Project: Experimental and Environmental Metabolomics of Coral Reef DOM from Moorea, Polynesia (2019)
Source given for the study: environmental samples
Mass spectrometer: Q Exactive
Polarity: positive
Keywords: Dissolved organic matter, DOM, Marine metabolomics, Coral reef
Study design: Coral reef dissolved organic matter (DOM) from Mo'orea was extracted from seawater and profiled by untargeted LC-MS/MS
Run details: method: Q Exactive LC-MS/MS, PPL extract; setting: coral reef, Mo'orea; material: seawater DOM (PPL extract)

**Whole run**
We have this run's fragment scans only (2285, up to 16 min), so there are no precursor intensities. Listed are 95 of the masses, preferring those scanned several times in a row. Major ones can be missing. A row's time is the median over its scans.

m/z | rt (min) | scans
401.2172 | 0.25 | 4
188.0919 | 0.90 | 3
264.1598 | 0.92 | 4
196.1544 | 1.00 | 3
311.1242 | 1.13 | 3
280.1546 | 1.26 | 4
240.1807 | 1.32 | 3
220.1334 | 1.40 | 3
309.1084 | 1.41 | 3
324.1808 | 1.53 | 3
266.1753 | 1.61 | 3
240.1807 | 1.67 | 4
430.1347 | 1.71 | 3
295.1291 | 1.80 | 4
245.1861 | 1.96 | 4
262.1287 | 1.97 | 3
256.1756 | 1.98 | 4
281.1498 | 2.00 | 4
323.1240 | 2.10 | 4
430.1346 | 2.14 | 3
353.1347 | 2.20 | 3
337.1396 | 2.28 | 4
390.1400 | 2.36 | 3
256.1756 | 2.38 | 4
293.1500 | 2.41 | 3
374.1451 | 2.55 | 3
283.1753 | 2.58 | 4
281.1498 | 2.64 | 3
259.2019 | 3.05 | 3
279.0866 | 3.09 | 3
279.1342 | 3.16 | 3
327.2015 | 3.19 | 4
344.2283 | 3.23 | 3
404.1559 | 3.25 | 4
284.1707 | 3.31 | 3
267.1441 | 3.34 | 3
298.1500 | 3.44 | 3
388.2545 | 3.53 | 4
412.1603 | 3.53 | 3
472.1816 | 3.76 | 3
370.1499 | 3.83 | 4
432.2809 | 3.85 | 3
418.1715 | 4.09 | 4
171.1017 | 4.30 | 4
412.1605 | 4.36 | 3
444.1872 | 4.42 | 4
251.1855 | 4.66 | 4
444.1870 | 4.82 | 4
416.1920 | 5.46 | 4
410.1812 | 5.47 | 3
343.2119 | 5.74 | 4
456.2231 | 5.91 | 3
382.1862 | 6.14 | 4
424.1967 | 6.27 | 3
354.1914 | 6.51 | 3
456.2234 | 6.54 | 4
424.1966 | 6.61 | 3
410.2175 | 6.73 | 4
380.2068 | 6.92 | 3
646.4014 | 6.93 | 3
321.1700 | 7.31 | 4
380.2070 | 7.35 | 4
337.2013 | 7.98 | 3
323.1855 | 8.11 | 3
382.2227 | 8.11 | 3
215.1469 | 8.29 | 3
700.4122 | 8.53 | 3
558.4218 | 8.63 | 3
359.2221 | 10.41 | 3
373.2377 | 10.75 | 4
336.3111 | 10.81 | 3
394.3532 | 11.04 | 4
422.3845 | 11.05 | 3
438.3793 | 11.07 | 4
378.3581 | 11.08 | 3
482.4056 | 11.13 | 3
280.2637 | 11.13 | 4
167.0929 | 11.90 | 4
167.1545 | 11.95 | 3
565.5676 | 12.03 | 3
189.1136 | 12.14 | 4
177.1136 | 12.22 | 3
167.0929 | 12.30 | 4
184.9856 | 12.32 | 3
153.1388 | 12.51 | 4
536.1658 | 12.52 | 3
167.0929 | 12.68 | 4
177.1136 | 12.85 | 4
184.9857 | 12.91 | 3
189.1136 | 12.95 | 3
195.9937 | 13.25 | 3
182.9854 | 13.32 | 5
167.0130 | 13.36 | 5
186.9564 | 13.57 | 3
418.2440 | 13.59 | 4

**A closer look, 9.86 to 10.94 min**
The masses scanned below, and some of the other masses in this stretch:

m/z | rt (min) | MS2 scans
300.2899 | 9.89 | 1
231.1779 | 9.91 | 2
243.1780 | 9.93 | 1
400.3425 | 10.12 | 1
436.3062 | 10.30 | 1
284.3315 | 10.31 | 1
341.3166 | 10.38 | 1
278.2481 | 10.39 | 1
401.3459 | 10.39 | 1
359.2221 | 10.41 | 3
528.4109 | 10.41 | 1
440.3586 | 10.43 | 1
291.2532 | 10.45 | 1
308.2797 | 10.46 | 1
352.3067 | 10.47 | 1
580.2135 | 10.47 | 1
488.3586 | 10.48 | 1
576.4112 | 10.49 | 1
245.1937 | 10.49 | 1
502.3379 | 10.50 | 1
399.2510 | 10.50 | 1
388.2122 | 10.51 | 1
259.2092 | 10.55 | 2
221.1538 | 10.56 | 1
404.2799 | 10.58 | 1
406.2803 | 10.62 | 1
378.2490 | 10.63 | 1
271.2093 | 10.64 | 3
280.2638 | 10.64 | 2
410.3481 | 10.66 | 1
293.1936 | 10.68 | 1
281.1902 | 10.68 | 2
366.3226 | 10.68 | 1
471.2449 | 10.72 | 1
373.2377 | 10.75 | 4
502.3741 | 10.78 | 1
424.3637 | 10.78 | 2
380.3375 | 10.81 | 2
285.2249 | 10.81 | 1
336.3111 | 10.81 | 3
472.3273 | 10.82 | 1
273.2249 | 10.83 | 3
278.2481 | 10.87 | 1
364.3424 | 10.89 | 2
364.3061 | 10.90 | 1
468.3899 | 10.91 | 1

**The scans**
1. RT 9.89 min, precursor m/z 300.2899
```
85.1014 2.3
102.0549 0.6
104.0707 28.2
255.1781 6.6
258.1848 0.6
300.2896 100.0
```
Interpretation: Likely formula C18H37NO2 ([M+H]+, ion C18H38NO2+). Confidence 0.70.
Annotated peaks:
  85.1014 = C6H13+
  104.0707 = C4H10NO2+ (loss of C14H28)
  300.2896 = C18H38NO2+ (precursor)
Candidates, with the chance of each:
  0.04 carboxymethyl-dimethyl-tetradecylazanium, CCCCCCCCCCCCCC[N+](C)(C)CC(=O)O as [M]+
  0.04 tetradecyl 4-aminobutanoate, CCCCCCCCCCCCCCOC(=O)CCCN as [M+H]+
  0.03 laurcetium, CCCCCCCCCCCC[N+](C)(C)CC(=O)OCC as [M]+
  0.89 other

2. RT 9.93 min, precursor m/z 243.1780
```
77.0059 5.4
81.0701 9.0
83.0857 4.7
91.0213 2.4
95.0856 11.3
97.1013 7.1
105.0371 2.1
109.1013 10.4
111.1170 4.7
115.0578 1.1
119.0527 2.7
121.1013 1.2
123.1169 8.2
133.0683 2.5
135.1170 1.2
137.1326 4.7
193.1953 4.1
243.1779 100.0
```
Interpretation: Likely formula C14H26OS ([M+H]+, ion C14H27OS+). Confidence 0.79.
Annotated peaks:
  77.0059 = C2H5OS+ (loss of C12H22)
  81.0701 = C6H9+ (loss of C8H18OS)
  83.0857 = C6H11+ (loss of C8H16OS)
  91.0213 = C3H7OS+ (loss of C11H20)
  95.0856 = C7H11+ (loss of C7H16OS)
  97.1013 = C7H13+ (loss of C7H14OS)
  105.0371 = C4H9OS+ (loss of C10H18)
  109.1013 = C8H13+ (loss of C6H14OS)
  111.1170 = C8H15+ (loss of C6H12OS)
  115.0578 = C6H11S+ (loss of C8H16O)
  119.0527 = C5H11OS+ (loss of C9H16)
  121.1013 = C9H13+
  123.1169 = C9H15+ (loss of C5H12OS)
  133.0683 = C6H13OS+ (loss of C8H14)
  135.1170 = C10H15+
  137.1326 = C10H17+ (loss of C4H10OS)
  193.1953 = C14H25+ (loss of H2OS)
  243.1779 = C14H27OS+ (precursor)

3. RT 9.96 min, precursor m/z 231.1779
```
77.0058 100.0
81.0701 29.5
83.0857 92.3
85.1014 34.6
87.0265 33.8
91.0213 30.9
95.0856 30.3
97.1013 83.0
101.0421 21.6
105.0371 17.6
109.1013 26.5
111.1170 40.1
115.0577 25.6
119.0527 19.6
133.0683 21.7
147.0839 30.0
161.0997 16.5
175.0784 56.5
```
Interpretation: Formula candidates: C13H27OS+, score 0.82. If right, neutral C13H26OS, [M+H]+. If C13H27OS+: assigned ions: 161.0997 C8H17OS+, 147.0839 C7H15OS+, 133.0683 C6H13OS+, 119.0527 C5H11OS+, 115.0577 C6H11S+, 111.1170 C8H15+, 109.1013 C8H13+, 105.0371 C4H9OS+, 101.0421 C5H9S+, 97.1013 C7H13+, 95.0856 C7H11+, 91.0213 C3H7OS+, 87.0265 C4H7S+, 85.1014 C6H13+, 83.0857 C6H11+, 81.0701 C6H9+, 77.0058 C2H5OS+. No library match.

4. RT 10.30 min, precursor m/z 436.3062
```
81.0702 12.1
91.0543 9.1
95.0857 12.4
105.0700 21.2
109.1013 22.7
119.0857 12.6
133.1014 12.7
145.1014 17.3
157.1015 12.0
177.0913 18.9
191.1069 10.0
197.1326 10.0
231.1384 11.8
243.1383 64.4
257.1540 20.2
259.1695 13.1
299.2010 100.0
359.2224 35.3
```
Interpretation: Likely formula C25H38O5 ([M+NH4]+, ion C25H42NO5+). Confidence 0.94.
Annotated peaks:
  81.0702 = C6H9+
  91.0543 = C7H7+
  95.0857 = C7H11+
  105.0700 = C8H9+
  109.1013 = C8H13+
  119.0857 = C9H11+
  133.1014 = C10H13+
  145.1014 = C11H13+
  157.1015 = C12H13+
  177.0913 = C11H13O2+
  191.1069 = C12H15O2+
  197.1326 = C15H17+
  231.1384 = C15H19O2+
  259.1695 = C17H23O2+ (loss of C8H19NO3)
  359.2224 = C22H31O4+

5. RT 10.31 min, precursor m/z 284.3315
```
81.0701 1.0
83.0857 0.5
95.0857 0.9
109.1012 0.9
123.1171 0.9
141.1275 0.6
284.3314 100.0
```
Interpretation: Ion formula probably C19H42N+. A better scan would help confirm this.

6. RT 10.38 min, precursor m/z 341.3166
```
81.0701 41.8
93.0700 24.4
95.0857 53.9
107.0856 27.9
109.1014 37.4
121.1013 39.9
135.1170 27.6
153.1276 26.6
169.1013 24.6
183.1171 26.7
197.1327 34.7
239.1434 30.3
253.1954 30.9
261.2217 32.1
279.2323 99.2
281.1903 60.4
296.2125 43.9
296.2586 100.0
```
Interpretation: Ion formula probably C20H41N2O2+. This ion alone may not settle the call. Confidence 0.53.
Annotated peaks:
  81.0701 = C6H9+
  93.0700 = C7H9+
  95.0857 = C7H11+
  107.0856 = C8H11+
  109.1014 = C8H13+
  121.1013 = C9H13+
  135.1170 = C10H15+
  153.1276 = C10H17O+ (loss of C10H24N2O)
  296.2586 = C18H34NO2+ (loss of C2H7N)

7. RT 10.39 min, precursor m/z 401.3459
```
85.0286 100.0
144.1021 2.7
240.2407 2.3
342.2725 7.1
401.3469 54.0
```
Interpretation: Low-mass fragments fit 85.0286 C4H5O2+. Formula candidates: C24H49O2S+, score 0.08. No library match.

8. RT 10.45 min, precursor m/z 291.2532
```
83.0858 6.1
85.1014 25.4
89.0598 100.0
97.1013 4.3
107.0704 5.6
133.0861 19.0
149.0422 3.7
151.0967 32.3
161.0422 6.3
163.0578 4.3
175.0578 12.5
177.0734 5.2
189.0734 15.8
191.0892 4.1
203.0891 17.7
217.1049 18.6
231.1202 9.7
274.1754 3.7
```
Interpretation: Tentatively 2-[2-(2-decoxyethoxy)ethoxy]ethanol, CCCCCCCCCCOCCOCCOCCO or a related isomer (C16H34O4, [M+H]+). Confidence 0.54.
Annotated peaks:
  83.0858 = C6H11+
  85.1014 = C6H13+
  97.1013 = C7H13+
  107.0704 = C4H11O3+ (loss of C12H24O)
  151.0967 = C6H15O4+ (loss of C10H20)

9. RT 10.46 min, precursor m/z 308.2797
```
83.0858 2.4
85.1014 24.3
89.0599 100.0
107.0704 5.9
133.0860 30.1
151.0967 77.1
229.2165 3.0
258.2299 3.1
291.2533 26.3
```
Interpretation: Appears at about the same time as scan 8, and the two masses fit one molecule, C16H34O4, as [M+H]+ there and [M+NH4]+ here. Tentatively 2-[2-(2-decoxyethoxy)ethoxy]ethanol, CCCCCCCCCCOCCOCCOCCO or a related isomer (C16H34O4, [M+NH4]+). Confidence 0.56. Class: Organooxygen compounds.
Annotated peaks:
  85.1014 = C6H13+
  107.0704 = C4H11O3+
  151.0967 = C6H15O4+ (loss of C10H23N)
  291.2533 = C16H35O4+ (loss of NH3)

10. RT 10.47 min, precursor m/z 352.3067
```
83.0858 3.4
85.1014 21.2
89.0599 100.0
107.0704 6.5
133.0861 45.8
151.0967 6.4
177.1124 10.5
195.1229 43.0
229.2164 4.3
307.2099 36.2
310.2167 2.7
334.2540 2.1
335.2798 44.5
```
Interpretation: Mass differences fit NH3 to 335.2798. Low-mass fragments fit 151.0967 C6H15O4+, 133.0861 C6H13O3+, 107.0704 C4H11O3+, 89.0599 C4H9O2+, 85.1014 C6H13+. Formula: undetermined. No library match.

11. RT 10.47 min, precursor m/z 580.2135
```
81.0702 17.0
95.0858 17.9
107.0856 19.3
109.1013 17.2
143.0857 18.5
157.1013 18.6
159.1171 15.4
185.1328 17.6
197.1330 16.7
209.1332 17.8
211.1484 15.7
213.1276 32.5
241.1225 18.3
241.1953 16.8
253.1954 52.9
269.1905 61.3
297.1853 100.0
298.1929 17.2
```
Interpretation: Low-mass fragments fit 159.1171 C12H15+, 157.1013 C12H13+, 143.0857 C11H11+, 109.1013 C8H13+, 107.0856 C8H11+, 95.0858 C7H11+, 81.0702 C6H9+. Formula candidates: C38H30NO5+, score 0.21. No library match.

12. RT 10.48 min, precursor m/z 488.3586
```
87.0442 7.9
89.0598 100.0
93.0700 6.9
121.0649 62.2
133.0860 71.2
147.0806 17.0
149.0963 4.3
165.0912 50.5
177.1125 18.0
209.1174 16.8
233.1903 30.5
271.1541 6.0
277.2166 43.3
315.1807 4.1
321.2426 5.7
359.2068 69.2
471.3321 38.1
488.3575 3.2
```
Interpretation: Likely CC(C)(C)CC(C)(C)c1ccc(OCCOCCOCCOCCOCCOCCO)cc1 (C26H46O7, [M+NH4]+). Confidence 0.78. Class: Benzene and substituted derivatives.
Annotated peaks:
  87.0442 = C4H7O2+
  93.0700 = C7H9+
  121.0649 = C8H9O+
  147.0806 = C10H11O+
  149.0963 = C10H13O+
  165.0912 = C10H13O2+
  209.1174 = C12H17O3+
  233.1903 = C16H25O+ (piece *CCOc1ccc(C(C)(C)CC(C)(C)C)cc1)
  271.1541 = C14H23O5+
  315.1807 = C16H27O6+ (loss of C10H23NO)
  359.2068 = C18H31O7+ (piece *c1ccc(OCCOCCOCCOCCOCCOCCO)cc1)
  471.3321 = C26H47O7+ (loss of NH3)
  488.3575 = C26H50NO7+ (precursor)
Candidates for C26H46O7 [M+NH4]+, with the chance of each:
  0.78 CC(C)(C)CC(C)(C)c1ccc(OCCOCCOCCOCCOCCOCCO)cc1
  0.22 other

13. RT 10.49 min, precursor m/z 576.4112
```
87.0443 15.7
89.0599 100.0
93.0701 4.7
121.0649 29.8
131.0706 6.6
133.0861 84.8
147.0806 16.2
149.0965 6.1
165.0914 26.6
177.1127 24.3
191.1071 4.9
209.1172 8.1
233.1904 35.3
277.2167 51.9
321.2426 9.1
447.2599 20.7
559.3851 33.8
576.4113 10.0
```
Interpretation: Tentatively Anapoe-X-114, CC(C)(C)CC(C)(C)c1ccc(OCCOCCOCCOCCOCCOCCOCCOCCO)cc1 (C30H54O9, [M+NH4]+). Confidence 0.53.
Annotated peaks:
  87.0443 = C4H7O2+
  89.0599 = C4H9O2+
  93.0701 = C7H9+
  121.0649 = C8H9O+
  131.0706 = C6H11O3+
  133.0861 = C6H13O3+
  147.0806 = C10H11O+
  149.0965 = C10H13O+
  165.0914 = C10H13O2+
  177.1127 = C8H17O4+
  191.1071 = C12H15O2+
  209.1172 = C12H17O3+
  233.1904 = C16H25O+
  277.2167 = C18H29O2+
  447.2599 = C22H39O9+ (loss of C8H19N)
  559.3851 = C30H55O9+ (loss of NH3)
  576.4113 = C30H58NO9+ (precursor)
Candidates for C30H54O9 [M+NH4]+, with the chance of each:
  0.53 Anapoe-X-114, CC(C)(C)CC(C)(C)c1ccc(OCCOCCOCCOCCOCCOCCOCCOCCO)cc1
  0.11 CCCCCCCCc1ccc(OCCOCCOCCOCCOCCOCCOCCOCCO)cc1
  0.36 other

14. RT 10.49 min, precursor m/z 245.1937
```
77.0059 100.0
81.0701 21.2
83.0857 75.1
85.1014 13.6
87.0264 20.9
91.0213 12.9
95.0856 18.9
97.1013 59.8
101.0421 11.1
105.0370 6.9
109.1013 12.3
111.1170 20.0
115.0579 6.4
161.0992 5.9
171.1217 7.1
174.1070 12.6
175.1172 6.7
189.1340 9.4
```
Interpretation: Formula candidates: C14H29OS+, score 0.55. If right, neutral C14H28OS, [M+H]+. If C14H29OS+: fragments: 161.0992 C8H17OS+, 115.0579 C6H11S+, 111.1170 C8H15+, 109.1013 C8H13+, 105.0370 C4H9OS+, 101.0421 C5H9S+, 97.1013 C7H13+, 95.0856 C7H11+, 91.0213 C3H7OS+, 87.0264 C4H7S+, 85.1014 C6H13+, 83.0857 C6H11+, 81.0701 C6H9+, 77.0059 C2H5OS+. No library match.

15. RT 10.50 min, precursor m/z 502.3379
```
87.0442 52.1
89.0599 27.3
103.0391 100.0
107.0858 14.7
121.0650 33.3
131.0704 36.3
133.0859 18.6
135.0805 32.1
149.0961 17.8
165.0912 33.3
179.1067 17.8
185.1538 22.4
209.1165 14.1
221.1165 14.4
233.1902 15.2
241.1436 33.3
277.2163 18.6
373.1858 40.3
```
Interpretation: Tentatively CC(C)(C)CC(C)(C)c1ccc(OCCOCCOCCOCCOCCOCC(=O)O)cc1 (C26H44O8, [M+NH4]+). Confidence 0.56.
Annotated peaks:
  87.0442 = C4H7O2+
  89.0599 = C4H9O2+
  103.0391 = C4H7O3+
  107.0858 = C8H11+
  121.0650 = C8H9O+
  131.0704 = C6H11O3+
  133.0859 = C6H13O3+
  135.0805 = C9H11O+
  149.0961 = C10H13O+
  165.0912 = C10H13O2+
  179.1067 = C11H15O2+
  185.1538 = C11H21O2+
  209.1165 = C12H17O3+
  233.1902 = C16H25O+
  241.1436 = C13H21O4+
  277.2163 = C18H29O2+
  373.1858 = C18H29O8+ (loss of C8H19N)
Candidates for C26H44O8 [M+NH4]+, with the chance of each:
  0.56 CC(C)(C)CC(C)(C)c1ccc(OCCOCCOCCOCCOCCOCC(=O)O)cc1
  0.12 CCCCCCCCc1ccc(OCCOCCOCCOCCOCCOCC(=O)O)cc1
  0.03 CCCCCC(C)(C)c1ccc(OCCOCCOCCOCCOCCOCC(=O)O)cc1
  0.29 other

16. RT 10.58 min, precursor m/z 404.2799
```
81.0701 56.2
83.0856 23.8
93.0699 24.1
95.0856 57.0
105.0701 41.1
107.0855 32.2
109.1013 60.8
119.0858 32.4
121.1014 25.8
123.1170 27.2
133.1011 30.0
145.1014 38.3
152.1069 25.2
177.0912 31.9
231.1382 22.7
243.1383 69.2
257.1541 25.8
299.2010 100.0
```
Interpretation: The ion is C24H38NO4+. Confidence 1.00.
Annotated peaks:
  81.0701 = C6H9+
  83.0856 = C6H11+
  93.0699 = C7H9+
  95.0856 = C7H11+
  105.0701 = C8H9+
  107.0855 = C8H11+
  109.1013 = C8H13+
  119.0858 = C9H11+
  121.1014 = C9H13+
  123.1170 = C9H15+
  133.1011 = C10H13+
  145.1014 = C11H13+
  152.1069 = C9H14NO+
  177.0912 = C11H13O2+
  231.1382 = C15H19O2+ (loss of C9H19NO2)
  243.1383 = C16H19O2+ (loss of C8H19NO2)
  257.1541 = C17H21O2+ (loss of C7H17NO2)
  299.2010 = C20H27O2+ (loss of C4H11NO2)

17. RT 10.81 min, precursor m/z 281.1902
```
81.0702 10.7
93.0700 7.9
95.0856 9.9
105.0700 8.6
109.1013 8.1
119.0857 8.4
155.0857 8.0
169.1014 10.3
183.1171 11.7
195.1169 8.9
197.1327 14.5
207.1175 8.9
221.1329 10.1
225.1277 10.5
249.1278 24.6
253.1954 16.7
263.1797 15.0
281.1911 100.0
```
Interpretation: The ion is C20H25O+. Confidence 1.00.
Annotated peaks:
  81.0702 = C6H9+
  93.0700 = C7H9+ (loss of C13H16O)
  95.0856 = C7H11+ (loss of C13H14O)
  105.0700 = C8H9+ (loss of C12H16O)
  109.1013 = C8H13+ (loss of C12H12O)
  119.0857 = C9H11+ (loss of C11H14O)
  155.0857 = C12H11+ (loss of C8H14O)
  169.1014 = C13H13+ (loss of C7H12O)
  183.1171 = C14H15+ (loss of C6H10O)
  195.1169 = C15H15+ (loss of C5H10O)
  197.1327 = C15H17+ (loss of C5H8O)
  207.1175 = C16H15+ (loss of C4H10O)
  221.1329 = C17H17+ (loss of C3H8O)
  225.1277 = C16H17O+ (loss of C4H8)
  253.1954 = C19H25+ (loss of CO)
  263.1797 = C20H23+ (loss of H2O)
  281.1911 = C20H25O+ (precursor)

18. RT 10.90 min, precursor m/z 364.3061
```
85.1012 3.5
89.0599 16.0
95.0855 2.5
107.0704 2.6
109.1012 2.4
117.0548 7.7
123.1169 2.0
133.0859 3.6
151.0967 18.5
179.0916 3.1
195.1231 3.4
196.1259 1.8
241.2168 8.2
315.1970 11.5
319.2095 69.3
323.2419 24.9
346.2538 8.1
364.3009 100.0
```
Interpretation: Low-mass fragments fit 151.0967 C6H15O4+, 133.0859 C6H13O3+, 117.0548 C5H9O3+, 89.0599 C4H9O2+, 85.1012 C6H13+. Formula: undetermined. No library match.

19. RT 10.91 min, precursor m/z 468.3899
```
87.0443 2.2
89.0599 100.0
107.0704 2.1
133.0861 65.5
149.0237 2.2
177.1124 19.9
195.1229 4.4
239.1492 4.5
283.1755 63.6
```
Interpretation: Likely formula C24H50O7 ([M+NH4]+, ion C24H54NO7+). Confidence 0.84. Class: Organooxygen compounds.
Annotated peaks:
  195.1229 = C8H19O5+
  239.1492 = C10H23O6+
  283.1755 = C12H27O7+ (loss of C12H27N)
Candidates for C24H50O7 [M+NH4]+, with the chance of each:
  0.38 Hexaethylene glycol monododecyl ether, CCCCCCCCCCCCOCCOCCOCCOCCOCCOCCO
  0.05 CCCCCCCCCCC(C)OCCOCCOCCOCCOCCOCCO (in silico)
  0.57 other

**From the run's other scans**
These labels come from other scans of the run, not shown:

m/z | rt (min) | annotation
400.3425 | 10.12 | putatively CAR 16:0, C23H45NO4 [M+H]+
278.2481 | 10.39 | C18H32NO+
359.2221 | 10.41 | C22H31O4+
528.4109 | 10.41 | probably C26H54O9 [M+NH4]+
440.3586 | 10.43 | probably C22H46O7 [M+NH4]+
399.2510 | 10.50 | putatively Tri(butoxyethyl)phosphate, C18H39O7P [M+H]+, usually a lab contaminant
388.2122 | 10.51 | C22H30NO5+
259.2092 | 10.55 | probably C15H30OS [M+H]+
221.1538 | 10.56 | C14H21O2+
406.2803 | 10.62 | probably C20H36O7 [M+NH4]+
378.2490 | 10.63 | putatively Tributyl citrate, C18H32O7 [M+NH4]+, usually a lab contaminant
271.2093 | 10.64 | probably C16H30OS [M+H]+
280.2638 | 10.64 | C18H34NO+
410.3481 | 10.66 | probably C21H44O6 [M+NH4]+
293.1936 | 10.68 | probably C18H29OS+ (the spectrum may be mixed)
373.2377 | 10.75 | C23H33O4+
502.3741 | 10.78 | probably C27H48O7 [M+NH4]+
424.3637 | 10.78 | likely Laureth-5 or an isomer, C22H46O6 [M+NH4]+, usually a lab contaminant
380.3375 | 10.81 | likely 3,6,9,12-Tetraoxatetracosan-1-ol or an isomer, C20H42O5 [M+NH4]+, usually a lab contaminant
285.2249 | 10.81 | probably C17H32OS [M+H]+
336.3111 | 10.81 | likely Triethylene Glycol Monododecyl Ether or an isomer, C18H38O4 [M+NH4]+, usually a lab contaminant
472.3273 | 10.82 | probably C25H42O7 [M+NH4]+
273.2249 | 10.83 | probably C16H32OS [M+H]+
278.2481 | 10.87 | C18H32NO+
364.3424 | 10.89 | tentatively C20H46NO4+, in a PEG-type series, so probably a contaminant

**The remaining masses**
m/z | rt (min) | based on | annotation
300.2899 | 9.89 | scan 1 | probably C18H37NO2 [M+H]+
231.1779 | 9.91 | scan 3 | unknown
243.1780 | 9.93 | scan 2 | probably C14H26OS [M+H]+
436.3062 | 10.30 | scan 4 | probably C25H38O5 [M+NH4]+
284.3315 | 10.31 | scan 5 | tentatively C19H42N+
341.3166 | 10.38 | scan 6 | tentatively C20H41N2O2+
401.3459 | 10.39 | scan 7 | unknown
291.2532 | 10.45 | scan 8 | tentatively 2-[2-(2-decoxyethoxy)ethoxy]ethanol or an isomer, C16H34O4 [M+H]+, usually a lab contaminant
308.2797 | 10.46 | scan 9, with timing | probably [M+NH4]+ of the molecule that gives 291.2532 (tentatively 2-[2-(2-decoxyethoxy)ethoxy]ethanol or an isomer), usually a lab contaminant
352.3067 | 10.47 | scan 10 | unknown
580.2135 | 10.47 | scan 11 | unknown
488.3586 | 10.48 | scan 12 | likely CC(C)(C)CC(C)(C)c1ccc(OCCOCCOCCOCCOCCOCCO)cc1, C26H46O7 [M+NH4]+, usually a lab contaminant
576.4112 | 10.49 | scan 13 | tentatively Anapoe-X-114, C30H54O9 [M+NH4]+, usually a lab contaminant
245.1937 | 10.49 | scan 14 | unknown
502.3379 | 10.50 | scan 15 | tentatively CC(C)(C)CC(C)(C)c1ccc(OCCOCCOCCOCCOCCOCC(=O)O)cc1, C26H44O8 [M+NH4]+, usually a lab contaminant
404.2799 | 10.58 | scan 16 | C24H38NO4+
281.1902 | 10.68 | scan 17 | C20H25O+
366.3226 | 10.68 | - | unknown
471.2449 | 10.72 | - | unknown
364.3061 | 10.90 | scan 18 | unknown
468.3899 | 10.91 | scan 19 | probably C24H50O7 [M+NH4]+, in a PEG-type series, so probably a contaminant

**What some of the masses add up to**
- At 10.45 min, 2 masses probably come from one molecule, tentatively 2-[2-(2-decoxyethoxy)ethoxy]ethanol or an isomer (C16H34O4), usually a lab contaminant: 291.2532 [M+H]+ and 308.2797 [M+NH4]+.